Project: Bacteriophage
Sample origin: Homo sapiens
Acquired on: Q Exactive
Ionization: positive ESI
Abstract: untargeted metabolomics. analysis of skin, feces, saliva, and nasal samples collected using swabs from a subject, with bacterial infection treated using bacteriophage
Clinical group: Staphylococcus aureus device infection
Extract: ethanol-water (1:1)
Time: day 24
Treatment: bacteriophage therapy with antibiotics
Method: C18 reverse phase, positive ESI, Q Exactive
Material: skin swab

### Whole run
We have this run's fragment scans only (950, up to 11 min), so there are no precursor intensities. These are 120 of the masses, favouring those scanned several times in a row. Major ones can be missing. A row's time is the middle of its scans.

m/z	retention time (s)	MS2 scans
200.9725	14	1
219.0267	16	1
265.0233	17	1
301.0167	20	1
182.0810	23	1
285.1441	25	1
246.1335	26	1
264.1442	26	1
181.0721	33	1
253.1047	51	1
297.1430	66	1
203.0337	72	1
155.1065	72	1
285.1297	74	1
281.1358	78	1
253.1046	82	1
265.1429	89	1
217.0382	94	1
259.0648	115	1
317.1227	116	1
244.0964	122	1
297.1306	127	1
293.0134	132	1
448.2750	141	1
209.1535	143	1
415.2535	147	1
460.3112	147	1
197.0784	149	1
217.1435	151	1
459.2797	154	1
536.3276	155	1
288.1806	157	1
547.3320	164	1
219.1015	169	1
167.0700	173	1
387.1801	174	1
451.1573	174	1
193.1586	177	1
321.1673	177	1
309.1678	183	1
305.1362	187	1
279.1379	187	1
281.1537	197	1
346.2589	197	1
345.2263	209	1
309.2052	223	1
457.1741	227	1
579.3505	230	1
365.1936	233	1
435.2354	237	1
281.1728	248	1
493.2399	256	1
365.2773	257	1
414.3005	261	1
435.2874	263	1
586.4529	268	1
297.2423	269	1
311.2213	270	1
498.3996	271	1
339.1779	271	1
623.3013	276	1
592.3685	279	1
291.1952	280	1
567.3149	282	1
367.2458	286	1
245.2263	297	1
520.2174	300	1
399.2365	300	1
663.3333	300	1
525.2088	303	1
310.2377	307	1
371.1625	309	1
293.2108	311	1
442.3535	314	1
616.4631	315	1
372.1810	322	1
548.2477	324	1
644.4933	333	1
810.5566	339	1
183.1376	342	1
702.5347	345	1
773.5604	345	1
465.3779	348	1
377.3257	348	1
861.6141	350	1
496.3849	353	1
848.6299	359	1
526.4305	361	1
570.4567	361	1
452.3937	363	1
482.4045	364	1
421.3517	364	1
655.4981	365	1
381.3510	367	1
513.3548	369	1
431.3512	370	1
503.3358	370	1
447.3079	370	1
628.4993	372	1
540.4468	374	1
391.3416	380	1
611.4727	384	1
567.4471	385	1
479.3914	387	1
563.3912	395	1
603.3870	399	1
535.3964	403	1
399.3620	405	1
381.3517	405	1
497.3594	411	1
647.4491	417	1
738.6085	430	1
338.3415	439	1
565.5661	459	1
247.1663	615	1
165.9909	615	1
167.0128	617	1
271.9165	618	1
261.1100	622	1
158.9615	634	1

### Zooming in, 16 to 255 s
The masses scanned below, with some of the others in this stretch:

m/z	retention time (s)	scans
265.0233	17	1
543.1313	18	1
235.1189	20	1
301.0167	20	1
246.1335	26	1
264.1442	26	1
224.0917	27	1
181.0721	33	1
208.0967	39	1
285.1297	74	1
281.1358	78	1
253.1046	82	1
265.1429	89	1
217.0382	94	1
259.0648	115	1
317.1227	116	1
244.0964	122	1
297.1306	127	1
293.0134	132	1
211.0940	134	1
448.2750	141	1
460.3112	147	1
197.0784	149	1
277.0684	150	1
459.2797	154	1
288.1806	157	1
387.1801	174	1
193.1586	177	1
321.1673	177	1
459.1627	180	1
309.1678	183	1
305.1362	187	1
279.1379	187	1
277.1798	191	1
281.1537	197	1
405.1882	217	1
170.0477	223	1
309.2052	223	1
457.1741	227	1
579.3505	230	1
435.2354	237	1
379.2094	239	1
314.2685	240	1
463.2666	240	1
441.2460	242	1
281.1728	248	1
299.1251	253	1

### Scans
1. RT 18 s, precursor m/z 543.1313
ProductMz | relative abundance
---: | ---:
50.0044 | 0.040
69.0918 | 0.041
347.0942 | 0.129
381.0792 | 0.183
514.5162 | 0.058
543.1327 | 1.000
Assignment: The ion is C21H28NaO15+.
Annotated peaks:
  m/z 347.0942 C12H20NaO10+
  m/z 381.0792 C15H18NaO10+
  m/z 543.1327 C21H28NaO15+ precursor

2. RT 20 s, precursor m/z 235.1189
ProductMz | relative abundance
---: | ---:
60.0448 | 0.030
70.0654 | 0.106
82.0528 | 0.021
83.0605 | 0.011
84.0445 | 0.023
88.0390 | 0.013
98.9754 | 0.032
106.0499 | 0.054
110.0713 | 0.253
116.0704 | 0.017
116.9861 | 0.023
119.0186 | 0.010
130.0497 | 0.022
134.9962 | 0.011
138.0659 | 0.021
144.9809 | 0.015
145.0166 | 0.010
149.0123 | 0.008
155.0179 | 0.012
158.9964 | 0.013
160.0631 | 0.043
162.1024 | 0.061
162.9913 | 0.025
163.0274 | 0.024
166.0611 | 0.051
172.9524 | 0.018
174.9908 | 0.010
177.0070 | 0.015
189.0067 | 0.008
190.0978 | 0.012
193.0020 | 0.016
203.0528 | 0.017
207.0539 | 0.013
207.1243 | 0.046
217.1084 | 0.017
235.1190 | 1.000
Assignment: C11H14N4O2, [M+H]+: Cyclo(his-pro) or an isomer (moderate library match). O=C1NC(Cc2cnc[nH]2)C(=O)N2CCCC12.
Annotated peaks:
  m/z 70.0654 C4H8N+
  m/z 110.0713 C5H8N3+
  m/z 138.0659 C6H8N3O+
  m/z 162.1024 C9H12N3+
  m/z 166.0611 C7H8N3O2+
  m/z 190.0978 C10H12N3O+
  m/z 207.1243 C10H15N4O+
  m/z 217.1084 C11H13N4O+
  m/z 235.1190 C11H15N4O2+ precursor

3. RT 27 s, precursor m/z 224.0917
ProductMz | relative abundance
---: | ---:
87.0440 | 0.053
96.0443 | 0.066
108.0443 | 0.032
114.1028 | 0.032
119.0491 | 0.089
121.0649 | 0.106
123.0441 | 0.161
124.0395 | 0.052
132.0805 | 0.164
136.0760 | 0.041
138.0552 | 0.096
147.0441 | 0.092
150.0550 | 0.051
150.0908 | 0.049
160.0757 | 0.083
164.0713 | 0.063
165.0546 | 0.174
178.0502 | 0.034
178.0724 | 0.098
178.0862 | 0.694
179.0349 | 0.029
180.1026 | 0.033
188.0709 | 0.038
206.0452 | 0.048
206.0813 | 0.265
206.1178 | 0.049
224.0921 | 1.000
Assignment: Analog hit: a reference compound | O=C(O)C(CO)NC(Cc1ccc(O)cc1)C(=O)O | [M+H]+ | delta -46.0055 | -CH2O2. (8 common, 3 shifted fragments) Ion C11H14NO4+, neutral C11H13NO4. The scaffold is a hypothesis.
Annotated peaks:
  m/z 119.0491 C8H7O+
  m/z 121.0649 C8H9O+
  m/z 123.0441 C7H7O2+
  m/z 132.0805 C9H10N+
  m/z 136.0760 C8H10NO+
  m/z 147.0441 C9H7O2+
  m/z 150.0908 C9H12NO+
  m/z 160.0757 C10H10NO+
  m/z 165.0546 C9H9O3+
  m/z 178.0862 C10H12NO2+
  m/z 206.0813 C11H12NO3+
  m/z 224.0921 C11H14NO4+ precursor

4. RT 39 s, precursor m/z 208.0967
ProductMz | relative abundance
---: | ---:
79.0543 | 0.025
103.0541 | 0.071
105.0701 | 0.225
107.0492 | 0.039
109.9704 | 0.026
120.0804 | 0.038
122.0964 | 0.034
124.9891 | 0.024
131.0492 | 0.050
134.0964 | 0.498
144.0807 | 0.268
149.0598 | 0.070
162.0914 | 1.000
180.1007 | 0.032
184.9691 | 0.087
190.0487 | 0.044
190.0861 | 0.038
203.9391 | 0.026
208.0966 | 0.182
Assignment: Level 3: related to the [M+H]+ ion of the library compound, CC(O)CNC(Cc1ccccc1)C(=O)O, with -CH4 (-16.0313 Da). (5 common, 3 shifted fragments) Formula C11H13NO3, [M+H]+. The link is tentative.
Annotated peaks:
  m/z 103.0541 C8H7+
  m/z 105.0701 C8H9+
  m/z 107.0492 C7H7O+
  m/z 120.0804 C8H10N+
  m/z 131.0492 C9H7O+
  m/z 144.0807 C10H10N+
  m/z 149.0598 C9H9O2+
  m/z 162.0914 C10H12NO+
  m/z 190.0861 C11H12NO2+
  m/z 208.0966 C11H14NO3+ precursor

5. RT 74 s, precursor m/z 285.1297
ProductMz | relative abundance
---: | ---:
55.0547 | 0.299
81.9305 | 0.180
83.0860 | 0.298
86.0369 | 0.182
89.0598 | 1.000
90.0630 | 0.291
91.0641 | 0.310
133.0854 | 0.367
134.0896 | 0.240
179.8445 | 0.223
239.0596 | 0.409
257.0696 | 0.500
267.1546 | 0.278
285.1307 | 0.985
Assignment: Small ions: 133.0854 C6H13O3+, 89.0598 C4H9O2+, 83.0860 C6H11+, 55.0547 C4H7+. Often a marker: 133.0854 (polyethylene glycol unit), 89.0598 (polyethylene glycol unit); isomers are possible.

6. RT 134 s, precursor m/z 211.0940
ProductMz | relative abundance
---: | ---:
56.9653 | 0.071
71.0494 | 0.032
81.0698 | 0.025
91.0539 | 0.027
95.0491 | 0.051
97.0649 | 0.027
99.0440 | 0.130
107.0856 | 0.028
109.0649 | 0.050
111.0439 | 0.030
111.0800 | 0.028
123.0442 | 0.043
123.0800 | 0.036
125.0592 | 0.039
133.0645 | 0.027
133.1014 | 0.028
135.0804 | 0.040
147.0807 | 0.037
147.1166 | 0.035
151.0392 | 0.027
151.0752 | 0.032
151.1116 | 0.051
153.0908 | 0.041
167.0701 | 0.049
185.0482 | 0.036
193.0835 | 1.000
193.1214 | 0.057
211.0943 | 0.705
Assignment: Ion C9H16NaO4+, likely [M+Na]+ of C9H16O4; structure open.
Annotated peaks:
  m/z 95.0491 C6H7O+
  m/z 99.0440 C5H7O2+
  m/z 109.0649 C7H9O+
  m/z 123.0442 C7H7O2+
  m/z 153.0908 C9H13O2+
  m/z 193.0835 C9H14NaO3+
  m/z 211.0943 C9H16NaO4+ precursor

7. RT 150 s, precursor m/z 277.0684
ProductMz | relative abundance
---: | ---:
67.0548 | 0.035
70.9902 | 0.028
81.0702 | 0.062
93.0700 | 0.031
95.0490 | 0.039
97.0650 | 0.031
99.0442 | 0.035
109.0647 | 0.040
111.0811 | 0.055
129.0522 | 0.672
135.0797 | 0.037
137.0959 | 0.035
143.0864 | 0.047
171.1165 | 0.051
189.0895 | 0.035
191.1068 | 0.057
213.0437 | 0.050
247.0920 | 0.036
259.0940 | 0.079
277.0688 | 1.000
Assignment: Ion C12H14NaO6+, likely [M+Na]+ of C12H14O6; structure open.
Annotated peaks:
  m/z 67.0548 C5H7+
  m/z 81.0702 C6H9+
  m/z 93.0700 C7H9+
  m/z 95.0490 C6H7O+
  m/z 97.0650 C6H9O+
  m/z 99.0442 C5H7O2+
  m/z 109.0647 C7H9O+
  m/z 111.0811 C7H11O+
  m/z 129.0522 C4H10NaO3+
  m/z 135.0797 C9H11O+
  m/z 137.0959 C9H13O+
  m/z 189.0895 C10H14NaO2+
  m/z 277.0688 C12H14NaO6+ precursor

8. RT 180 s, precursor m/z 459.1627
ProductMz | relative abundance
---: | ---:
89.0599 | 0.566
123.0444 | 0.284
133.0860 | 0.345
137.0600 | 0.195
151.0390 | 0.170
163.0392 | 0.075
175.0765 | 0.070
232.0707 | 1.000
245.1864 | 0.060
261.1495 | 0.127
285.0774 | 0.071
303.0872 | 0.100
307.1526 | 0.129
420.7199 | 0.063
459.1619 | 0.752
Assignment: Ion C22H28NaO9+, likely [M+Na]+ of C22H28O9; structure open.
Ranked candidates for C22H28O9 [M+Na]+:
  COc1cc(C(O)C(CO)Oc2c(OC)cc(C=CCO)cc2OC)cc(OC)c1O, p=0.52
  none of these, p=0.48
Annotated peaks:
  m/z 89.0599 C4H9O2+
  m/z 123.0444 C7H7O2+
  m/z 133.0860 C6H13O3+
  m/z 137.0600 C8H9O2+
  m/z 151.0390 C8H7O3+
  m/z 163.0392 C9H7O3+
  m/z 232.0707 C11H13NaO4+•
  m/z 303.0872 C16H15O6+
  m/z 307.1526 C15H24NaO5+
  m/z 459.1619 C22H28NaO9+ precursor

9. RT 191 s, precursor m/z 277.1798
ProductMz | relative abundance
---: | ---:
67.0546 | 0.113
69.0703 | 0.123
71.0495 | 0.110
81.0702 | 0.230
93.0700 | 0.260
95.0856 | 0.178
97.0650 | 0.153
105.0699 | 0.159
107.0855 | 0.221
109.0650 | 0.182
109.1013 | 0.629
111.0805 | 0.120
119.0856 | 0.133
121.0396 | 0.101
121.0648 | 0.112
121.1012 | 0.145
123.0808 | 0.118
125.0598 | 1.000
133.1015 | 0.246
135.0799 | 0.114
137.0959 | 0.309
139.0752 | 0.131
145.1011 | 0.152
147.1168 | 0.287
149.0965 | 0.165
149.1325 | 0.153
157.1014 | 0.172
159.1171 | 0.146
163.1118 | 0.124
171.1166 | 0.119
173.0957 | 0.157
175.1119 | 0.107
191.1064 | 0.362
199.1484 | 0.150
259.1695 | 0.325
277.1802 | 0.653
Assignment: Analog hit: Dihydroartemisinin | CC1CCC2C(C)C(O)OC3OC4(C)CCC1C32OO4 | [M+H-2H2O]+ | delta +28.0313 | +C2H4. 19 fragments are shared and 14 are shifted. That gives C17H25O3+. The formula is firmer than the structure.
Annotated peaks:
  m/z 67.0546 C5H7+
  m/z 71.0495 C4H7O+
  m/z 81.0702 C6H9+
  m/z 93.0700 C7H9+
  m/z 95.0856 C7H11+
  m/z 97.0650 C6H9O+
  m/z 105.0699 C8H9+
  m/z 107.0855 C8H11+
  m/z 109.0650 C7H9O+
  m/z 109.1013 C8H13+
  m/z 111.0805 C7H11O+
  m/z 119.0856 C9H11+
  m/z 121.0648 C8H9O+
  m/z 121.1012 C9H13+
  m/z 123.0808 C8H11O+
  m/z 125.0598 C7H9O2+
  m/z 133.1015 C10H13+
  m/z 135.0799 C9H11O+
  m/z 137.0959 C9H13O+
  m/z 145.1011 C11H13+
  m/z 147.1168 C11H15+
  m/z 149.0965 C10H13O+
  m/z 149.1325 C11H17+
  m/z 157.1014 C12H13+
  m/z 159.1171 C12H15+
  m/z 163.1118 C11H15O+
  m/z 171.1166 C13H15+
  m/z 173.0957 C12H13O+
  m/z 175.1119 C12H15O+
  m/z 191.1064 C12H15O2+
  m/z 199.1484 C15H19+
  m/z 259.1695 C17H23O2+
  m/z 277.1802 C17H25O3+ precursor

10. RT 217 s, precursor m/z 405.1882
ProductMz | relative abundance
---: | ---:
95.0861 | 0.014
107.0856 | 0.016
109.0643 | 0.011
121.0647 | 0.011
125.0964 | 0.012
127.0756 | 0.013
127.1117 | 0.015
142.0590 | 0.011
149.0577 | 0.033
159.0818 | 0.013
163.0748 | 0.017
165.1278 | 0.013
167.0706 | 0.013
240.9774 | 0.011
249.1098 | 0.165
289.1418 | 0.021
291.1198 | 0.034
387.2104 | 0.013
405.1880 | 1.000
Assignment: Ion C20H30NaO7+, likely [M+Na]+ of C20H30O7; structure open.
Ranked candidates for C20H30O7 [M+Na]+:
  Botcinin I, CCCCC(=O)C=CC(=O)OC1C(C)OC2(C)C(O)C(C)C(=O)OC2C1C, p=0.39
  none of these, p=0.61
Annotated peaks:
  m/z 95.0861 C7H11+
  m/z 107.0856 C8H11+
  m/z 109.0643 C7H9O+
  m/z 121.0647 C8H9O+
  m/z 125.0964 C8H13O+
  m/z 127.0756 C7H11O2+
  m/z 127.1117 C8H15O+
  m/z 149.0577 C7H10NaO2+
  m/z 163.0748 C10H11O2+
  m/z 165.1278 C11H17O+
  m/z 167.0706 C9H11O3+
  m/z 249.1098 C12H18NaO4+
  m/z 289.1418 C15H22NaO4+
  m/z 291.1198 C14H20NaO5+
  m/z 405.1880 C20H30NaO7+ precursor

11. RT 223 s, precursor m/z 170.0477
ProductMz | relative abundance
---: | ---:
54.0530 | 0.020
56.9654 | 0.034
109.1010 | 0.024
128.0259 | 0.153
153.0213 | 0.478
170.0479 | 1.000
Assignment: Ion C7H9ClN3+, likely [M+H]+ of C7H8ClN3; structure open.
Ranked candidates for C7H8ClN3 [M+H]+:
  4-chlorophenylguanidine, N=C(N)Nc1ccc(Cl)cc1, p=0.39
  2-(3-chlorophenyl)guanidine, NC(N)=Nc1cccc(Cl)c1, p=0.05
  none of these, p=0.56
Annotated peaks:
  m/z 128.0259 C6H7ClN+
  m/z 153.0213 C7H6ClN2+
  m/z 170.0479 C7H9ClN3+ precursor

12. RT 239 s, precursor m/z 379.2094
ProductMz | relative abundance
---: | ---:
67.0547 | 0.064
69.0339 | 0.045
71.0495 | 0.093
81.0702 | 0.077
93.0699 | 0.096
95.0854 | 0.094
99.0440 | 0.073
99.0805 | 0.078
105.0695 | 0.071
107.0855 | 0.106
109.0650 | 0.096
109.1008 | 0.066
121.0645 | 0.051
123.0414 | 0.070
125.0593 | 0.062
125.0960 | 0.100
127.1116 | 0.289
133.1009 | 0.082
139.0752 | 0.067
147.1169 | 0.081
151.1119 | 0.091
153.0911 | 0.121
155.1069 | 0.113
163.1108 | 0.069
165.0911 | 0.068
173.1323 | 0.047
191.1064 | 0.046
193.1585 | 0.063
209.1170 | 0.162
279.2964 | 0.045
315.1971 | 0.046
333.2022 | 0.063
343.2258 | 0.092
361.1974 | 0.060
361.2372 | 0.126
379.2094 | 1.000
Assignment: Best ion formula, uncertain: C19H32NaO6+. Another ion of the same compound would help confirm this.
Annotated peaks:
  m/z 67.0547 C5H7+
  m/z 69.0339 C4H5O+
  m/z 71.0495 C4H7O+
  m/z 81.0702 C6H9+
  m/z 93.0699 C7H9+
  m/z 95.0854 C7H11+
  m/z 99.0440 C5H7O2+
  m/z 99.0805 C6H11O+
  m/z 105.0695 C8H9+
  m/z 107.0855 C8H11+
  m/z 109.0650 C7H9O+
  m/z 109.1008 C8H13+
  m/z 121.0645 C8H9O+
  m/z 123.0414 C5H8NaO2+
  m/z 125.0593 C7H9O2+
  m/z 125.0960 C8H13O+
  m/z 127.1116 C8H15O+
  m/z 133.1009 C10H13+
  m/z 139.0752 C8H11O2+
  m/z 147.1169 C11H15+
  m/z 151.1119 C10H15O+
  m/z 153.0911 C9H13O2+
  m/z 155.1069 C9H15O2+
  m/z 163.1108 C11H15O+
  m/z 165.0911 C10H13O2+
  m/z 173.1323 C13H17+
  m/z 191.1064 C12H15O2+
  m/z 193.1585 C13H21O+
  m/z 209.1170 C12H17O3+
  m/z 361.1974 C19H30NaO5+
  m/z 379.2094 C19H32NaO6+ precursor

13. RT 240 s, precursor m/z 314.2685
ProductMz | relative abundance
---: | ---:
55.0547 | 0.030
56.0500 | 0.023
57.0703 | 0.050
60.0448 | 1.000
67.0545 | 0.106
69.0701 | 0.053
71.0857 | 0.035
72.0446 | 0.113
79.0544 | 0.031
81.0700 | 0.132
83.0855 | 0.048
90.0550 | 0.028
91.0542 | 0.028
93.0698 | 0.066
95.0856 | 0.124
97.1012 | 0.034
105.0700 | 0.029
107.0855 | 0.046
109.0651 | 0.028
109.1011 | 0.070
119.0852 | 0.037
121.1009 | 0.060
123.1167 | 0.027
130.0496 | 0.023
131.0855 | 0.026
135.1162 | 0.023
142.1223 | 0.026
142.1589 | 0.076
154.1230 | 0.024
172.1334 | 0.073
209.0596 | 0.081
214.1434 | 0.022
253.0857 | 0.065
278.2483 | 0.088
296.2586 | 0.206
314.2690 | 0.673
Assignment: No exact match. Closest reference: 3-hydroxyhexadecanoyl glycine, CCCCCCCCCCCCCC(O)CC(=O)NCC(=O)O ([M+H]+ 330.2639), shifted by -15.9949 (-O). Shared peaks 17, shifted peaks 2. Ion C18H36NO3+, neutral C18H35NO3. Treat the relationship as a lead only.
Annotated peaks:
  m/z 55.0547 C4H7+
  m/z 57.0703 C4H9+
  m/z 60.0448 C2H6NO+
  m/z 67.0545 C5H7+
  m/z 69.0701 C5H9+
  m/z 71.0857 C5H11+
  m/z 79.0544 C6H7+
  m/z 81.0700 C6H9+
  m/z 83.0855 C6H11+
  m/z 93.0698 C7H9+
  m/z 95.0856 C7H11+
  m/z 97.1012 C7H13+
  m/z 107.0855 C8H11+
  m/z 109.1011 C8H13+
  m/z 121.1009 C9H13+
  m/z 123.1167 C9H15+
  m/z 135.1162 C10H15+
  m/z 296.2586 C18H34NO2+
  m/z 314.2690 C18H36NO3+ precursor

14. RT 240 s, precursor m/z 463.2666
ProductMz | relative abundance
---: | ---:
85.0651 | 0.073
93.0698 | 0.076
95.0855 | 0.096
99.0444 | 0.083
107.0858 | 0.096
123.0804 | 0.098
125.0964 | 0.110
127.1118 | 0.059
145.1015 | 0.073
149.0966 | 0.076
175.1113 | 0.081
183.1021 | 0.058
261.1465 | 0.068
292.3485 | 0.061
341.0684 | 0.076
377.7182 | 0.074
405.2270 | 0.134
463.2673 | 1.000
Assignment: Best ion formula, uncertain: C24H40NaO7+. Another ion of the same compound would help confirm this.
Annotated peaks:
  m/z 85.0651 C5H9O+
  m/z 93.0698 C7H9+
  m/z 95.0855 C7H11+
  m/z 99.0444 C5H7O2+
  m/z 107.0858 C8H11+
  m/z 123.0804 C8H11O+
  m/z 125.0964 C8H13O+
  m/z 127.1118 C8H15O+
  m/z 145.1015 C11H13+
  m/z 149.0966 C10H13O+
  m/z 175.1113 C12H15O+
  m/z 183.1021 C10H15O3+
  m/z 261.1465 C14H22NaO3+
  m/z 463.2673 C24H40NaO7+ precursor

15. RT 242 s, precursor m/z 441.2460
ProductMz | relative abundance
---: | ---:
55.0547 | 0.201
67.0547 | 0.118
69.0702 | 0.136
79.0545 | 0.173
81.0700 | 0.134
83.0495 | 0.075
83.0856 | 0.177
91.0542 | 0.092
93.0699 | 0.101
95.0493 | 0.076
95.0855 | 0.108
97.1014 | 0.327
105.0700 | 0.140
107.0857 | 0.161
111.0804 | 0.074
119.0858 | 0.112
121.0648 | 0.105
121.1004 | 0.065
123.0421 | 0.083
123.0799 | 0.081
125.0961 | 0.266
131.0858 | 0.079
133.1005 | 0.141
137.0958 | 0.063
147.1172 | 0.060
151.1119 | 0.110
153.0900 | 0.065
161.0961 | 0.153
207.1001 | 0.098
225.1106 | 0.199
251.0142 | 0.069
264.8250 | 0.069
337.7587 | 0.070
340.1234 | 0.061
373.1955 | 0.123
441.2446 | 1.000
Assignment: Best ion formula, uncertain: C21H38NaO8+. Another ion of the same compound would help confirm this.
Annotated peaks:
  m/z 55.0547 C4H7+
  m/z 67.0547 C5H7+
  m/z 69.0702 C5H9+
  m/z 79.0545 C6H7+
  m/z 81.0700 C6H9+
  m/z 83.0495 C5H7O+
  m/z 83.0856 C6H11+
  m/z 91.0542 C7H7+
  m/z 93.0699 C7H9+
  m/z 95.0493 C6H7O+
  m/z 95.0855 C7H11+
  m/z 97.1014 C7H13+
  m/z 105.0700 C8H9+
  m/z 107.0857 C8H11+
  m/z 111.0804 C7H11O+
  m/z 119.0858 C9H11+
  m/z 121.0648 C8H9O+
  m/z 121.1004 C9H13+
  m/z 123.0421 C5H8NaO2+
  m/z 123.0799 C8H11O+
  m/z 125.0961 C8H13O+
  m/z 131.0858 C10H11+
  m/z 133.1005 C10H13+
  m/z 137.0958 C9H13O+
  m/z 147.1172 C11H15+
  m/z 151.1119 C10H15O+
  m/z 161.0961 C11H13O+
  m/z 207.1001 C10H16NaO3+
  m/z 225.1106 C10H18NaO4+
  m/z 441.2446 C21H38NaO8+ precursor

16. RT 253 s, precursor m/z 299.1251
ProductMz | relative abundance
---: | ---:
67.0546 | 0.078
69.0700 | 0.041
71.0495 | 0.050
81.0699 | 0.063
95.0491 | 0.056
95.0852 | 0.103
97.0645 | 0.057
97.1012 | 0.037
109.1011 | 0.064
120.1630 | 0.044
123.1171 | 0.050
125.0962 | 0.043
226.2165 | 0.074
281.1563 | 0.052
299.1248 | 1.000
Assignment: The ion is C16H20NaO4+. Another ion of the same compound would help confirm this.
Annotated peaks:
  m/z 67.0546 C5H7+
  m/z 69.0700 C5H9+
  m/z 71.0495 C4H7O+
  m/z 81.0699 C6H9+
  m/z 95.0491 C6H7O+
  m/z 95.0852 C7H11+
  m/z 97.0645 C6H9O+
  m/z 97.1012 C7H13+
  m/z 109.1011 C8H13+
  m/z 123.1171 C9H15+
  m/z 125.0962 C8H13O+
  m/z 299.1248 C16H20NaO4+ precursor

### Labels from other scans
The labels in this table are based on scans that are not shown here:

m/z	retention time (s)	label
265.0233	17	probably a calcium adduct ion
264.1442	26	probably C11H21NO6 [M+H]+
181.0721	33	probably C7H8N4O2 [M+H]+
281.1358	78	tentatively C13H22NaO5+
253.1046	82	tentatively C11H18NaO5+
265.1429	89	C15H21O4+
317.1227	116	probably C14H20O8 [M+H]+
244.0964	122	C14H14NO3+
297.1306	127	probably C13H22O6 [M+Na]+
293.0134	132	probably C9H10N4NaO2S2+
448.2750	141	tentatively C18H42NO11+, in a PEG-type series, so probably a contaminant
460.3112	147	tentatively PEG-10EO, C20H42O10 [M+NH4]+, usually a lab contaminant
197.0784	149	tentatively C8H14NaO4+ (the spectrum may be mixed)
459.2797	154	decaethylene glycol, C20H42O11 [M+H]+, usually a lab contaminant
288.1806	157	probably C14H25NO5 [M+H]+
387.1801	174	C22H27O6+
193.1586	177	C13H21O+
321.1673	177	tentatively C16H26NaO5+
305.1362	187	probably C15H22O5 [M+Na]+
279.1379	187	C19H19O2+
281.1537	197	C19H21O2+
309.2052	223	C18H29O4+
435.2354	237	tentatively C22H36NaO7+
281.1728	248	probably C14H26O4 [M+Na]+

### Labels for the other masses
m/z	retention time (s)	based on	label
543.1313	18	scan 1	C21H28NaO15+
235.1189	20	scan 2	tentatively Cyclo(his-pro) or an isomer, C11H14N4O2 [M+H]+
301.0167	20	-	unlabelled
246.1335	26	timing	probably [M+H-H2O]+ of the molecule that gives 264.1442 (C11H21NO6)
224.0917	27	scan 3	probably C11H13NO4 [M+H]+
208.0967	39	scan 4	probably C11H13NO3 [M+H]+
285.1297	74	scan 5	unlabelled
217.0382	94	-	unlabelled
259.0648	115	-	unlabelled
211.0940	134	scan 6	probably C9H16O4 [M+Na]+
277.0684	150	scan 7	probably C12H14O6 [M+Na]+
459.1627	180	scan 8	probably C22H28O9 [M+Na]+
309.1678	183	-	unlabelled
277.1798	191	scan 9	C17H25O3+
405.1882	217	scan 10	probably C20H30O7 [M+Na]+
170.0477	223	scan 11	probably C7H8ClN3 [M+H]+
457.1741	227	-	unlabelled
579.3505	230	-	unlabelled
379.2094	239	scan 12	tentatively C19H32NaO6+
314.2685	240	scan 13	probably C18H35NO3 [M+H]+
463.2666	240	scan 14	tentatively C24H40NaO7+
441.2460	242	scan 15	tentatively C21H38NaO8+
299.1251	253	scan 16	probably C16H20NaO4+

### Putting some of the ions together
- At 26 s, 2 masses probably come from one molecule, C11H21NO6: 264.1442 [M+H]+ and 246.1335 [M+H-H2O]+.